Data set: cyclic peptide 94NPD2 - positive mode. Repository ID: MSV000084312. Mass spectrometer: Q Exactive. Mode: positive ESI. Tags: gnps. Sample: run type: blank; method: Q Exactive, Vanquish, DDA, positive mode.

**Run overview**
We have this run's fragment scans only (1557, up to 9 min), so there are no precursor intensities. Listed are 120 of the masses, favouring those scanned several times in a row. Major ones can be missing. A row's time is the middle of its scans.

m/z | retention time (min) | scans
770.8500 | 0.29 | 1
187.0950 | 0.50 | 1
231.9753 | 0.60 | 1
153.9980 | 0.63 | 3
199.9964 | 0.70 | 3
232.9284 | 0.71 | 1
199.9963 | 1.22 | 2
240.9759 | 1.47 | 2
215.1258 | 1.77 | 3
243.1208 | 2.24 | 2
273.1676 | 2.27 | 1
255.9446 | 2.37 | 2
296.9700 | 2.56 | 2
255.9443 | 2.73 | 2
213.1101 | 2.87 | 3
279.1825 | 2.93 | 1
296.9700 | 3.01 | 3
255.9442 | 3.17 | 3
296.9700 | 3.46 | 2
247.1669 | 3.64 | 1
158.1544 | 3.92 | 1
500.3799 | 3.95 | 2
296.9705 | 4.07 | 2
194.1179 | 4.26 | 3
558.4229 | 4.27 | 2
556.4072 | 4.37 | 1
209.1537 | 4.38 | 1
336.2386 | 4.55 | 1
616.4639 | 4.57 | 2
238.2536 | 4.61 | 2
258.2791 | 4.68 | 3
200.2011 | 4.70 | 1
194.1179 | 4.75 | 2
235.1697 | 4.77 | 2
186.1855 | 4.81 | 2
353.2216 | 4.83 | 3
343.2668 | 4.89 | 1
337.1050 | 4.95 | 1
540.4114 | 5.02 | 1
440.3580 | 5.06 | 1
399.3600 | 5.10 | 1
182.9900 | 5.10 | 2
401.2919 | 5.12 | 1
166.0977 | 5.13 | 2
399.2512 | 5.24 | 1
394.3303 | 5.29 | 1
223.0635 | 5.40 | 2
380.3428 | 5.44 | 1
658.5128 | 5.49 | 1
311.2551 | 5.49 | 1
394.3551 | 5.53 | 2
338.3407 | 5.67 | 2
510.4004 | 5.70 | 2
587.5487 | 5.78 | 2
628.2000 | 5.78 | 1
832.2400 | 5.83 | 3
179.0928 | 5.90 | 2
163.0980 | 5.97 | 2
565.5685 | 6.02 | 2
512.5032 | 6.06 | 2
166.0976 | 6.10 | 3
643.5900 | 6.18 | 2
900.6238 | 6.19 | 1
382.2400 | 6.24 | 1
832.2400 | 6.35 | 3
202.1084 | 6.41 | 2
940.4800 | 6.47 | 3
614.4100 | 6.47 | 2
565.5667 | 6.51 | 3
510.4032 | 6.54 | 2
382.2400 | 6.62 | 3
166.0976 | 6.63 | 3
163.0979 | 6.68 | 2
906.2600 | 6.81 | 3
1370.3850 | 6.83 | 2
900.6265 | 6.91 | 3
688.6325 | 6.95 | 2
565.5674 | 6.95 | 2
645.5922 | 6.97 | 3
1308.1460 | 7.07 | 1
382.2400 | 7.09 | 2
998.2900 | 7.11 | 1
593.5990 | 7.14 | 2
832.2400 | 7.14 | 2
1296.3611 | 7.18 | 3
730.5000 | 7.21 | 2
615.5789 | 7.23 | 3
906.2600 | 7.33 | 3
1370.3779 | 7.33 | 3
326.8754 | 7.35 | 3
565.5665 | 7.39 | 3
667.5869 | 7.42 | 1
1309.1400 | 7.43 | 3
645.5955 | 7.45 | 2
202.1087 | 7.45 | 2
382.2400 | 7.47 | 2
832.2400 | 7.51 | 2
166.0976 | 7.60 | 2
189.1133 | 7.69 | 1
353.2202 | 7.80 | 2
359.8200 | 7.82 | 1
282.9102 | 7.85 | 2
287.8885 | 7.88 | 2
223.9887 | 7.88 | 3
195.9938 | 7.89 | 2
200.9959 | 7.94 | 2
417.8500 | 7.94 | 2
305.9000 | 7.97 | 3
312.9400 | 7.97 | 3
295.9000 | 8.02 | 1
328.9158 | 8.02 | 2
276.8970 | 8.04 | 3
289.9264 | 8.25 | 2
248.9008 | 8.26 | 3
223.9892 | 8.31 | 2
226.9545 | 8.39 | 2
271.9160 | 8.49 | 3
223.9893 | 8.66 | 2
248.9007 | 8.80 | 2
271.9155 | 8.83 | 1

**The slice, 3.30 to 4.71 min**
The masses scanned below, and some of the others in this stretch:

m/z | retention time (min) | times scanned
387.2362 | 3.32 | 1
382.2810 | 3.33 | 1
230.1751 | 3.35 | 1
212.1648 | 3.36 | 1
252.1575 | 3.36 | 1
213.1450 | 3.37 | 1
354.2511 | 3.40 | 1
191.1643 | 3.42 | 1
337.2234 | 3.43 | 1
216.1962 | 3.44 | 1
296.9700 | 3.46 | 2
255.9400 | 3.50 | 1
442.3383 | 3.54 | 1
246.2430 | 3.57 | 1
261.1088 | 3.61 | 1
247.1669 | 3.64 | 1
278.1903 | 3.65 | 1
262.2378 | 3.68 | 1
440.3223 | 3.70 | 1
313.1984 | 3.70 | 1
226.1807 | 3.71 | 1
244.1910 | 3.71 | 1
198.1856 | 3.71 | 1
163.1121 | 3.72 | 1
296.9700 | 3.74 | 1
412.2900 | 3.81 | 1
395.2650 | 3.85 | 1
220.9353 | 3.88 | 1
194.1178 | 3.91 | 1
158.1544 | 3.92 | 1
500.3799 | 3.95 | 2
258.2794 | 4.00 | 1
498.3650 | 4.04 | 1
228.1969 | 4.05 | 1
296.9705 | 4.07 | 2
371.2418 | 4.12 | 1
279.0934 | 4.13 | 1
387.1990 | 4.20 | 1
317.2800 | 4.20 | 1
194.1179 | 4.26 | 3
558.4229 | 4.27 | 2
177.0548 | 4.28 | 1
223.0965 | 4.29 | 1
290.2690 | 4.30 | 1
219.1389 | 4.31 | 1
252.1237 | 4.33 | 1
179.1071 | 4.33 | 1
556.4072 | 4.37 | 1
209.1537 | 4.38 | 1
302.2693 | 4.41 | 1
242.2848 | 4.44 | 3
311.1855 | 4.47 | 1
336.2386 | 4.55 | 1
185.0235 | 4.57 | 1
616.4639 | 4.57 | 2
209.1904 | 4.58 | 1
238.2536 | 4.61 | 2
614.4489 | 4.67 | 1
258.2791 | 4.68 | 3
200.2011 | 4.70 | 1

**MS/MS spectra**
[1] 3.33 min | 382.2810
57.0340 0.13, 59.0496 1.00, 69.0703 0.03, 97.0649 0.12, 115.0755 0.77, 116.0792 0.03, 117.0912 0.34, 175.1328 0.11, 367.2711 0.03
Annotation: Likely formula C18H36O7 ([M+NH4]+, ion C18H40NO7+).
Annotated peaks:
175.1328 C9H19O3+
117.0912 C6H13O2+
115.0755 C6H11O2+
97.0649 C6H9O+
59.0496 C3H7O+
57.0340 C3H5O+

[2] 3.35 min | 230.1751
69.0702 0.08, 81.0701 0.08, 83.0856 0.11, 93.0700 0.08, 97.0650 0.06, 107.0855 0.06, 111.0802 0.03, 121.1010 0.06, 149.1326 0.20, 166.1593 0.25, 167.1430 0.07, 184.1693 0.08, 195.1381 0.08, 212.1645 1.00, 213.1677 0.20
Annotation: Likely formula C12H23NO3 ([M+H]+, ion C12H24NO3+).
Annotated peaks:
212.1645 C12H22NO2+ (H2O lost)
195.1381 C12H19O2+ (H2O + NH3 lost)
184.1693 C11H22NO+ (CH2O2 lost)
167.1430 C11H19O+ (CH5NO2 lost)
166.1593 C11H20N+ (CH2O2 + H2O lost)
149.1326 C11H17+
121.1010 C9H13+
107.0855 C8H11+
97.0650 C6H9O+ (C6H15NO2 lost)
93.0700 C7H9+
83.0856 C6H11+ (C6H13NO3 lost)
81.0701 C6H9+ (C6H15NO3 lost)
69.0702 C5H9+ (C7H15NO3 lost)
Possible structures for C12H23NO3 [M+H]+ (probability):
12-amino-12-oxododecanoic acid, NC(=O)CCCCCCCCCCC(=O)O (in silico) (0.21)
other (0.79)

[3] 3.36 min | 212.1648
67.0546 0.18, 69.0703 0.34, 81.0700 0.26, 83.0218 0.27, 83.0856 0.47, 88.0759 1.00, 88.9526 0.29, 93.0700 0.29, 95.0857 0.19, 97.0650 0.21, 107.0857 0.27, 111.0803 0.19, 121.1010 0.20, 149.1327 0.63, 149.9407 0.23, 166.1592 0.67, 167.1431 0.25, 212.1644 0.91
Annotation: Comes out with scan 2, and the two masses fit one molecule, C12H23NO3, as [M+H]+ there and [M+H-H2O]+ here. The ion is then C12H22NO2+.
Annotated peaks:
212.1644 precursor
167.1431 C11H19O+ (CH3NO lost)
166.1592 C11H20N+ (CH2O2 lost)
149.1327 C11H17+ (CH5NO2 lost)
121.1010 C9H13+ (C3H9NO2 lost)
111.0803 C7H11O+ (C5H11NO lost)
107.0857 C8H11+ (C4H11NO2 lost)
97.0650 C6H9O+ (C6H13NO lost)
95.0857 C7H11+ (C5H11NO2 lost)
93.0700 C7H9+ (C5H13NO2 lost)
88.0759 C4H10NO+ (C8H12O lost)
83.0856 C6H11+ (C6H11NO2 lost)
81.0700 C6H9+ (C6H13NO2 lost)
69.0703 C5H9+ (C7H13NO2 lost)
67.0546 C5H7+ (C7H15NO2 lost)

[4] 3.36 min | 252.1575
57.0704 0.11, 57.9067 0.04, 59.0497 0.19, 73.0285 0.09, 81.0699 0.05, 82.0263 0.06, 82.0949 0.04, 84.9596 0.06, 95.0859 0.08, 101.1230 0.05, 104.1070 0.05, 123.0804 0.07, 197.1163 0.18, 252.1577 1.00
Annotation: Comes out with scan 2, and the two masses fit one molecule, C12H23NO3, as [M+H]+ there and [M+Na]+ here. The ion is then C12H23NNaO3+.
Annotated peaks:
252.1577 precursor
123.0804 C8H11O+
104.1070 C5H14NO+ (C7H9NaO2 lost)
95.0859 C7H11+ (C5H12NNaO3 lost)
82.0263 C2H5NNaO+ (C10H18O2 lost)
81.0699 C6H9+ (C6H14NNaO3 lost)
73.0285 C3H5O2+ (C9H18NNaO lost)
59.0497 C3H7O+ (C9H16NNaO2 lost)
57.0704 C4H9+ (C8H14NNaO3 lost)

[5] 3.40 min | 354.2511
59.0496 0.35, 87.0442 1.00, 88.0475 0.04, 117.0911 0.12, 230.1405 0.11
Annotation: Likely formula C16H32O7 ([M+NH4]+, ion C16H36NO7+).
Annotated peaks:
117.0911 C6H13O2+
87.0442 C4H7O2+
59.0496 C3H7O+
Possible structures for C16H32O7 [M+NH4]+ (probability):
CC(O)COC(C)COC(C)COC(C)COC(C)COC=O (in silico) (0.11)
CC(COC(C)COC(C)COC(C)COC(C)CO)OC=O (in silico) (0.05)
other (0.84)

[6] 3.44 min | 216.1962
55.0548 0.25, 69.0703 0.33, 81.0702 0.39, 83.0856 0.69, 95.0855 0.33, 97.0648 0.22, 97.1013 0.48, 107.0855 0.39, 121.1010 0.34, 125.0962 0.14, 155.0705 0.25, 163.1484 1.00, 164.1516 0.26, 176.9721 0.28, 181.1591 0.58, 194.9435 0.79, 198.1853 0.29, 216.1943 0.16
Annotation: Composition C12H26NO2+; not identified further.
Annotated peaks:
216.1943 precursor
198.1853 C12H24NO+ (H2O lost)
181.1591 C12H21O+ (H2O + NH3 lost)
163.1484 C12H19+ (2 H2O + NH3 lost)
121.1010 C9H13+
107.0855 C8H11+
97.1013 C7H13+ (C5H13NO2 lost)
97.0648 C6H9O+
95.0855 C7H11+
83.0856 C6H11+ (C6H15NO2 lost)
81.0702 C6H9+
69.0703 C5H9+ (C7H17NO2 lost)
55.0548 C4H7+ (C8H19NO2 lost)

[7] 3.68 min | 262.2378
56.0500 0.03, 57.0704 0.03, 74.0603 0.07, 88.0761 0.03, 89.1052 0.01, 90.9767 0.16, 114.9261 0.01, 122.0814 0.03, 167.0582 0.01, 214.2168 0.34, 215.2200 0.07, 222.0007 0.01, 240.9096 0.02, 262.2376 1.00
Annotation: Composition C14H32NO3+; not identified further.
Annotated peaks:
262.2376 precursor
214.2168 C13H28NO+ (CH4O2 lost)
122.0814 C4H12NO3+ (C10H20 lost)
88.0761 C4H10NO+ (C10H22O2 lost)
74.0603 C3H8NO+ (C11H24O2 lost)
57.0704 C4H9+
56.0500 C3H6N+
Possible structures for C14H32NO3 [M]+ (probability):
CCCCCCCCCC[N+](O)(CCO)CCO (in silico) (0.15)
other (0.85)

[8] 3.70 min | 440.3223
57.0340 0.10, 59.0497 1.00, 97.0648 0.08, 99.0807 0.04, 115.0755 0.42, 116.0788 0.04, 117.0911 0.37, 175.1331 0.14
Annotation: Likely formula C21H42O8 ([M+NH4]+, ion C21H46NO8+). Class: Organooxygen compounds.
Annotated peaks:
175.1331 C9H19O3+
117.0911 C6H13O2+
115.0755 C6H11O2+
99.0807 C6H11O+
97.0648 C6H9O+
59.0497 C3H7O+
57.0340 C3H5O+
Possible structures for C21H42O8 [M+NH4]+ (probability):
CC(O)COC(C)COC(C)COC(C)COC(C)COC(C)COCC1CO1 (in silico) (0.10)
CC(=O)COC(C)COC(C)COC(C)COC(C)COC(C)COC(C)CO (in silico) (0.03)
other (0.87)

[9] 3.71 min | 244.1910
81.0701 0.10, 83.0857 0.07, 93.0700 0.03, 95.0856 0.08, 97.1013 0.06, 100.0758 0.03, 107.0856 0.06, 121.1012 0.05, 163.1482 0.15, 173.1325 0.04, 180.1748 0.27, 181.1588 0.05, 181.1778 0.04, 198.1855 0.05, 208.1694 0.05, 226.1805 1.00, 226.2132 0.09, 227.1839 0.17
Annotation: Likely formula C13H25NO3 ([M+H]+, ion C13H26NO3+). Class: Fatty Acyls.
Annotated peaks:
226.1805 C13H24NO2+ (H2O lost)
208.1694 C13H22NO+ (2 H2O lost)
198.1855 C12H24NO+ (CH2O2 lost)
181.1588 C12H21O+ (CH5NO2 lost)
180.1748 C12H22N+ (CH2O2 + H2O lost)
163.1482 C12H19+
121.1012 C9H13+
107.0856 C8H11+
97.1013 C7H13+ (C6H13NO3 lost)
95.0856 C7H11+ (C6H15NO3 lost)
83.0857 C6H11+ (C7H15NO3 lost)
81.0701 C6H9+ (C7H17NO3 lost)
Possible structures for C13H25NO3 [M+H]+ (probability):
13-amino-13-oxotridecanoic acid, NC(=O)CCCCCCCCCCCC(=O)O (in silico) (0.21)
other (0.79)

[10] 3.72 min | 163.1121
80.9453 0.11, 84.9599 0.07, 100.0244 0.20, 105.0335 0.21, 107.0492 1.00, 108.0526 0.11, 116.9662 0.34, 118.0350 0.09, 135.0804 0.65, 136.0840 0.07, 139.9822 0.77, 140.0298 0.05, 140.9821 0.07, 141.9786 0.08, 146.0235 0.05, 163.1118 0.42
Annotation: Likely formula C11H14O ([M+H]+, ion C11H15O+).
Annotated peaks:
163.1118 precursor
135.0804 C9H11O+ (C2H4 lost)
107.0492 C7H7O+ (C4H8 lost)
105.0335 C7H5O+ (C4H10 lost)

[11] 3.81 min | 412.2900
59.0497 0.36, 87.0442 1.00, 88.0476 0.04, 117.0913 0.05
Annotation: Likely formula C19H38O8 ([M+NH4]+, ion C19H42NO8+).
Annotated peaks:
117.0913 C6H13O2+
87.0442 C4H7O2+
59.0497 C3H7O+

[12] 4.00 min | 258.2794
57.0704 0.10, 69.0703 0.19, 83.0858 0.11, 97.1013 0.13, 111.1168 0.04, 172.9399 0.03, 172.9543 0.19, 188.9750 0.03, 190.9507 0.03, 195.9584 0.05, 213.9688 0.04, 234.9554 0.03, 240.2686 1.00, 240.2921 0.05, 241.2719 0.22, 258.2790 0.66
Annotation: Likely formula C16H35NO ([M+H]+, ion C16H36NO+).
Annotated peaks:
258.2790 precursor
240.2686 C16H34N+ (H2O lost)
111.1168 C8H15+
97.1013 C7H13+
83.0858 C6H11+
69.0703 C5H9+
57.0704 C4H9+
Possible structures for C16H35NO [M+H]+ (probability):
1-aminohexadecan-2-ol, CCCCCCCCCCCCCCC(O)CN (0.22)
CCCCCCCCCCCCC(O)CCCN (in silico) (0.03)
other (0.75)

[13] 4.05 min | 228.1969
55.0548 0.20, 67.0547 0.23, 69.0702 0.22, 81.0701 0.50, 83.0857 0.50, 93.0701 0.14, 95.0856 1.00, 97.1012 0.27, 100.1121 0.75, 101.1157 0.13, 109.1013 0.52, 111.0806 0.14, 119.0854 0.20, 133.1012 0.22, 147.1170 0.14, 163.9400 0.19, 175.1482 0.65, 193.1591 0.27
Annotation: Composition C13H26NO2+; not identified further.
Annotated peaks:
193.1591 C13H21O+ (H2O + NH3 lost)
175.1482 C13H19+ (2 H2O + NH3 lost)
147.1170 C11H15+
133.1012 C10H13+
119.0854 C9H11+
111.0806 C7H11O+ (C6H15NO lost)
109.1013 C8H13+ (C5H13NO2 lost)
100.1121 C6H14N+ (C7H12O2 lost)
97.1012 C7H13+ (C6H13NO2 lost)
95.0856 C7H11+ (C6H15NO2 lost)
93.0701 C7H9+
83.0857 C6H11+ (C7H15NO2 lost)
81.0701 C6H9+ (C7H17NO2 lost)
69.0702 C5H9+ (C8H17NO2 lost)
67.0547 C5H7+ (C8H19NO2 lost)
55.0548 C4H7+ (C9H19NO2 lost)

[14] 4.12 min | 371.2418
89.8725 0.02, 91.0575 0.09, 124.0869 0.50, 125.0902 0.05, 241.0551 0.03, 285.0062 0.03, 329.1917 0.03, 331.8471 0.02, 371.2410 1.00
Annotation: Likely formula C18H36O6 ([M+Na]+, ion C18H36NaO6+). This ion alone may not settle the call.
Annotated peaks:
371.2410 precursor
329.1917 C15H30NaO6+ (C3H6 lost)

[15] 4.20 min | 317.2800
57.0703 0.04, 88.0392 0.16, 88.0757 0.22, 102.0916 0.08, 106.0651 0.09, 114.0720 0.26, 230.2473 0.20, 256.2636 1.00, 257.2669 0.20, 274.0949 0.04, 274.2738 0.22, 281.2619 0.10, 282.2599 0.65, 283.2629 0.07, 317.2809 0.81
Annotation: Composition C17H37N2O3+; not identified further. This scan alone may not settle the call.
Annotated peaks:
317.2809 precursor
274.2738 C16H36NO2+ (HNCO lost)
256.2636 C16H34NO+ (CH3NO2 lost)
230.2473 C14H32NO+ (C3H5NO2 lost)
106.0651 C7H8N+
102.0916 C5H12NO+
88.0757 C4H10NO+
88.0392 C3H6NO2+
57.0703 C4H9+
Possible structures for C17H36N2O3 [M+H]+ (probability):
CCCCCCCCCCCCN(CCO)CCOC(N)=O (in silico) (0.10)
other (0.90)

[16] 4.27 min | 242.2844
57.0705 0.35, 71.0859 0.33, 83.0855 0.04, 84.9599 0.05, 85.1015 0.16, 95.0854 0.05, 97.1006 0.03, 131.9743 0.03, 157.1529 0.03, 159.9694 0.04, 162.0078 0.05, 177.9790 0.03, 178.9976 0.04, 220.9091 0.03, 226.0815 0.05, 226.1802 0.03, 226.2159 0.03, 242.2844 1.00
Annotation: Composition C16H36N+; not identified further. Class: Organonitrogen compounds.
Annotated peaks:
242.2844 precursor
97.1006 C7H13+
85.1015 C6H13+ (C10H23N lost)
83.0855 C6H11+
71.0859 C5H11+ (C11H25N lost)
57.0705 C4H9+ (C12H27N lost)

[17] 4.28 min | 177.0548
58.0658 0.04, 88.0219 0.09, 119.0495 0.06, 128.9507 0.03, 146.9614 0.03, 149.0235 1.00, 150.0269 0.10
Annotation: Ion formula probably C10H9O3+. Possibly formed in the source.
Annotated peaks:
149.0235 C8H5O3+ (C2H4 lost)
119.0495 C8H7O+ (C2H2O2 lost)

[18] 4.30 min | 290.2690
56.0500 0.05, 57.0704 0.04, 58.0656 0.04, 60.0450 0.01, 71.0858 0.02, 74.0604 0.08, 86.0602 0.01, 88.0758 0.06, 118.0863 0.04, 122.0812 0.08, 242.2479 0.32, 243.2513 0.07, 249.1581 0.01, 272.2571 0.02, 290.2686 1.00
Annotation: Likely formula C16H35NO3 ([M+H]+, ion C16H36NO3+). Class: Organonitrogen compounds.
Annotated peaks:
290.2686 precursor
272.2571 C16H34NO2+ (H2O lost)
242.2479 C15H32NO+ (CH4O2 lost)
122.0812 C4H12NO3+ (C12H24 lost)
118.0863 C5H12NO2+ (C11H24O lost)
88.0758 C4H10NO+
86.0602 C4H8NO+
74.0604 C3H8NO+
71.0858 C5H11+
58.0656 C3H8N+
57.0704 C4H9+
56.0500 C3H6N+
Possible structures for C16H35NO3 [M+H]+ (probability):
N,N-bis(2-hydroxyethyl)dodecan-1-amine oxide, CCCCCCCCCCCC[N+]([O-])(CCO)CCO (0.49)
other (0.51)

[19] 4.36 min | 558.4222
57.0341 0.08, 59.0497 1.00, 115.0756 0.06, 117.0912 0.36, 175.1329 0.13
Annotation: C27H56O10, seen as [M+NH4]+; assigned to PPG (9), CC(O)COC(C)COC(C)COC(C)COC(C)COC(C)COC(C)COC(C)COC(C)CO. Class: Organooxygen compounds.
Annotated peaks:
175.1329 C9H19O3+
117.0912 C6H13O2+
115.0756 C6H11O2+
59.0497 C3H7O+
57.0341 C3H5O+
Possible structures for C27H56O10 [M+NH4]+ (probability):
PPG (9), CC(O)COC(C)COC(C)COC(C)COC(C)COC(C)COC(C)COC(C)COC(C)CO (0.97)
other (0.03)

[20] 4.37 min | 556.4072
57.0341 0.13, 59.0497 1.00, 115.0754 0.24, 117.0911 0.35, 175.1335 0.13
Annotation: Likely formula C27H54O10 ([M+NH4]+, ion C27H58NO10+).
Annotated peaks:
175.1335 C9H19O3+
117.0911 C6H13O2+
115.0754 C6H11O2+
59.0497 C3H7O+
57.0341 C3H5O+
Possible structures for C27H54O10 [M+NH4]+ (probability):
CC(O)COC(C)COC(C)COC(C)COC(C)COC(C)COC(C)COC(C)COCC1CO1 (in silico) (0.11)
CC(CO)OCC(C)OCC(C)OCC(C)OCC(C)OCC(C)OCC(C)OCC(C)OCC1CO1 (in silico) (0.03)
other (0.86)

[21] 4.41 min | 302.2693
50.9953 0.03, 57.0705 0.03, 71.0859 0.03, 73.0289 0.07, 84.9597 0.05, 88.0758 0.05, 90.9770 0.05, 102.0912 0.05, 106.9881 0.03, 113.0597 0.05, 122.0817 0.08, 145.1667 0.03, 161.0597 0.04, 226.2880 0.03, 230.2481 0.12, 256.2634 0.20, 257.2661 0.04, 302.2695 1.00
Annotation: Composition C17H36NO3+; not identified further.
Annotated peaks:
302.2695 precursor
256.2634 C16H34NO+ (CH2O2 lost)
230.2481 C14H32NO+ (C3H4O2 lost)
122.0817 C4H12NO3+ (C13H24 lost)
113.0597 C6H9O2+
102.0912 C5H12NO+
88.0758 C4H10NO+
73.0289 C3H5O2+
71.0859 C5H11+
57.0705 C4H9+

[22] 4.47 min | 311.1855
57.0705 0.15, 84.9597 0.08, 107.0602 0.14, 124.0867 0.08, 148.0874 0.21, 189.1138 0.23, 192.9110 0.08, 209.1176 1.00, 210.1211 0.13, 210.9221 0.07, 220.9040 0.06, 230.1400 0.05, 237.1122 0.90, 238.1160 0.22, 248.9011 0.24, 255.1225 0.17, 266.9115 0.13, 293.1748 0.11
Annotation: Ion formula probably C17H27O5+.
Annotated peaks:
293.1748 C17H25O4+ (H2O lost)
255.1225 C13H19O5+ (C4H8 lost)
237.1122 C13H17O4+ (C4H10O lost)
209.1176 C12H17O3+ (C5H10O2 lost)
189.1138 C9H17O4+ (C8H10O lost)
57.0705 C4H9+

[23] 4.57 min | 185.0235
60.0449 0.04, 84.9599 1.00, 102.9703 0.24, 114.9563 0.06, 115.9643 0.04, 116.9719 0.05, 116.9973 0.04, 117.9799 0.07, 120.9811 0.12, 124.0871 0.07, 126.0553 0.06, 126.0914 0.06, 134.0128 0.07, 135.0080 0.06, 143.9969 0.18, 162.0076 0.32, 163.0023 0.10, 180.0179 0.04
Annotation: Likely calcium adduct ion: CaC5H9N2O3+.

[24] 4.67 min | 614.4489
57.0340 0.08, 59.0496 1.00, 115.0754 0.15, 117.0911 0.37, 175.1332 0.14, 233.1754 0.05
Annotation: Likely formula C30H60O11 ([M+NH4]+, ion C30H64NO11+).
Annotated peaks:
233.1754 C12H25O4+
175.1332 C9H19O3+
117.0911 C6H13O2+
115.0754 C6H11O2+
59.0496 C3H7O+
57.0340 C3H5O+
Possible structures for C30H60O11 [M+NH4]+ (probability):
CC(O)COC(C)COC(C)COC(C)COC(C)COC(C)COC(C)COC(C)COC(C)COCC1CO1 (in silico) (0.16)
CC(CO)OCC(C)OCC(C)OCC(C)OCC(C)OCC(C)OCC(C)OCC(C)OCC(C)OCC1CO1 (in silico) (0.06)
other (0.78)

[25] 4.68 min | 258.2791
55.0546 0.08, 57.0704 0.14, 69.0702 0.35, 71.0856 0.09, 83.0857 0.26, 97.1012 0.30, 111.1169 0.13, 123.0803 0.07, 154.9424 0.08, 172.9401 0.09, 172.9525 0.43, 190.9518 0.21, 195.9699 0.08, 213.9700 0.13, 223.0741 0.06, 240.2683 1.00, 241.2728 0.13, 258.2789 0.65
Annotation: Likely formula C16H35NO ([M+H]+, ion C16H36NO+).
Annotated peaks:
258.2789 precursor
240.2683 C16H34N+ (H2O lost)
111.1169 C8H15+
97.1012 C7H13+
83.0857 C6H11+
71.0856 C5H11+ (C11H25NO lost)
69.0702 C5H9+
57.0704 C4H9+
55.0546 C4H7+
Possible structures for C16H35NO [M+H]+ (probability):
1-aminohexadecan-2-ol, CCCCCCCCCCCCCCC(O)CN (0.23)
other (0.77)

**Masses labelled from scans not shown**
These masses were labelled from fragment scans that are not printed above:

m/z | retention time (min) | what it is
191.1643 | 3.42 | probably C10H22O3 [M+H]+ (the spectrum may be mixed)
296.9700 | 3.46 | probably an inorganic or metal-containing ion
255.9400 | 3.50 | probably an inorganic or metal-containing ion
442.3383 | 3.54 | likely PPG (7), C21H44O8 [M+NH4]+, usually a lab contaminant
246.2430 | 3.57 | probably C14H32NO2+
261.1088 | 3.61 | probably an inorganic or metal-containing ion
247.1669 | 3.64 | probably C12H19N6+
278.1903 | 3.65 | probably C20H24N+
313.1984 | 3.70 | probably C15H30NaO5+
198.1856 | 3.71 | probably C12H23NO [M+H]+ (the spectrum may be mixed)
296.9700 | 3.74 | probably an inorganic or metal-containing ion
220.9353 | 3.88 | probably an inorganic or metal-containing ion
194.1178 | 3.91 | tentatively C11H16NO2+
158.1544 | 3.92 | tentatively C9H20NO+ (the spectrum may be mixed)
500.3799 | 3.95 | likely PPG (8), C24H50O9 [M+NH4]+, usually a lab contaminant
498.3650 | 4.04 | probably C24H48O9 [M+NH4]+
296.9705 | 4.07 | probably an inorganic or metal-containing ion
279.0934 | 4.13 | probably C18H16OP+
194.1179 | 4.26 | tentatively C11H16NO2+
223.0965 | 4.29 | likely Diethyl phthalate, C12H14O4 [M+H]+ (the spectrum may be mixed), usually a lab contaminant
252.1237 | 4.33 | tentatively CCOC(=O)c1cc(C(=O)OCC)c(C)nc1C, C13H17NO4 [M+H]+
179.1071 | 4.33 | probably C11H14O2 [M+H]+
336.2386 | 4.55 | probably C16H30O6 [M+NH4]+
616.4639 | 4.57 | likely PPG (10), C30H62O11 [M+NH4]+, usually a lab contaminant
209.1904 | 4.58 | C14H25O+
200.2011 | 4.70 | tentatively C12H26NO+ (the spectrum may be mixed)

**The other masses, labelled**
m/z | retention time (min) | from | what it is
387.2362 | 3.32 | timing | probably [M+Na]+ of the molecule that gives 382.2810 (C18H36O7)
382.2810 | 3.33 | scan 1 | probably C18H36O7 [M+NH4]+
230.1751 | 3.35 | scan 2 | probably C12H23NO3 [M+H]+
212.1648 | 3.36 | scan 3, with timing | probably [M+H-H2O]+ of the molecule that gives 230.1751 (C12H23NO3)
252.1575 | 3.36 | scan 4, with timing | probably [M+Na]+ of the molecule that gives 230.1751 (C12H23NO3)
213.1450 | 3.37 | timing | probably [M+Na]+ of the molecule that gives 191.1643 (C10H22O3)
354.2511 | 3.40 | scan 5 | probably C16H32O7 [M+NH4]+
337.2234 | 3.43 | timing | probably [M+H]+ of the molecule that gives 354.2511 (C16H32O7)
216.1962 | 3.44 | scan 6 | C12H26NO2+
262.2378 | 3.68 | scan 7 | C14H32NO3+
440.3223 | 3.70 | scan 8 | probably C21H42O8 [M+NH4]+
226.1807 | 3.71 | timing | probably [M+H-H2O]+ of the molecule that gives 244.1910 (C13H25NO3)
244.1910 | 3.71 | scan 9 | probably C13H25NO3 [M+H]+
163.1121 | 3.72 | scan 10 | probably C11H14O [M+H]+
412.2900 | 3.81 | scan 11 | probably C19H38O8 [M+NH4]+
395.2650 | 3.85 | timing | probably [M+H]+ of the molecule that gives 412.2900 (C19H38O8)
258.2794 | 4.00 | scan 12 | probably C16H35NO [M+H]+
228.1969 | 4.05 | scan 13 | C13H26NO2+
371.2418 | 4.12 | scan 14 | probably C18H36O6 [M+Na]+
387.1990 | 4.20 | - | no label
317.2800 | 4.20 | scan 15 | probably C17H37N2O3+
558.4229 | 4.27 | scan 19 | PPG (9), C27H56O10 [M+NH4]+, usually a lab contaminant
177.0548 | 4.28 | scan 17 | tentatively C10H9O3+
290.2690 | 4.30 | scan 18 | probably C16H35NO3 [M+H]+
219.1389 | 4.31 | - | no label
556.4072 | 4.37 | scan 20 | probably C27H54O10 [M+NH4]+
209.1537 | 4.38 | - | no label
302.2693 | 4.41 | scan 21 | C17H36NO3+
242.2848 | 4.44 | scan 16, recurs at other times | C16H36N+ (perhaps background, or a peak's tail)
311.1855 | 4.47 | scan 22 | tentatively C17H27O5+
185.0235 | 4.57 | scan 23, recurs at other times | probably a calcium adduct ion (perhaps background, or a peak's tail)
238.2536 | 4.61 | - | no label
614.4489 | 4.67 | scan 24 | probably C30H60O11 [M+NH4]+
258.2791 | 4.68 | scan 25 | probably C16H35NO [M+H]+

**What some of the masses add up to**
- At 3.33 min, 2 masses probably come from one molecule, C18H36O7: 382.2810 [M+NH4]+ and 387.2362 [M+Na]+.
- At 3.35 min, 3 masses probably come from one molecule, C12H23NO3: 230.1751 [M+H]+, 252.1575 [M+Na]+ and 212.1648 [M+H-H2O]+.
- At 3.40 min, 2 masses probably come from one molecule, C16H32O7: 354.2511 [M+NH4]+ and 337.2234 [M+H]+.
- At 3.42 min, 2 masses probably come from one molecule, C10H22O3: 191.1643 [M+H]+ and 213.1450 [M+Na]+.
- At 3.71 min, 2 masses probably come from one molecule, C13H25NO3: 244.1910 [M+H]+ and 226.1807 [M+H-H2O]+.
- At 3.81 min, 2 masses probably come from one molecule, C19H38O8: 412.2900 [M+NH4]+ and 395.2650 [M+H]+.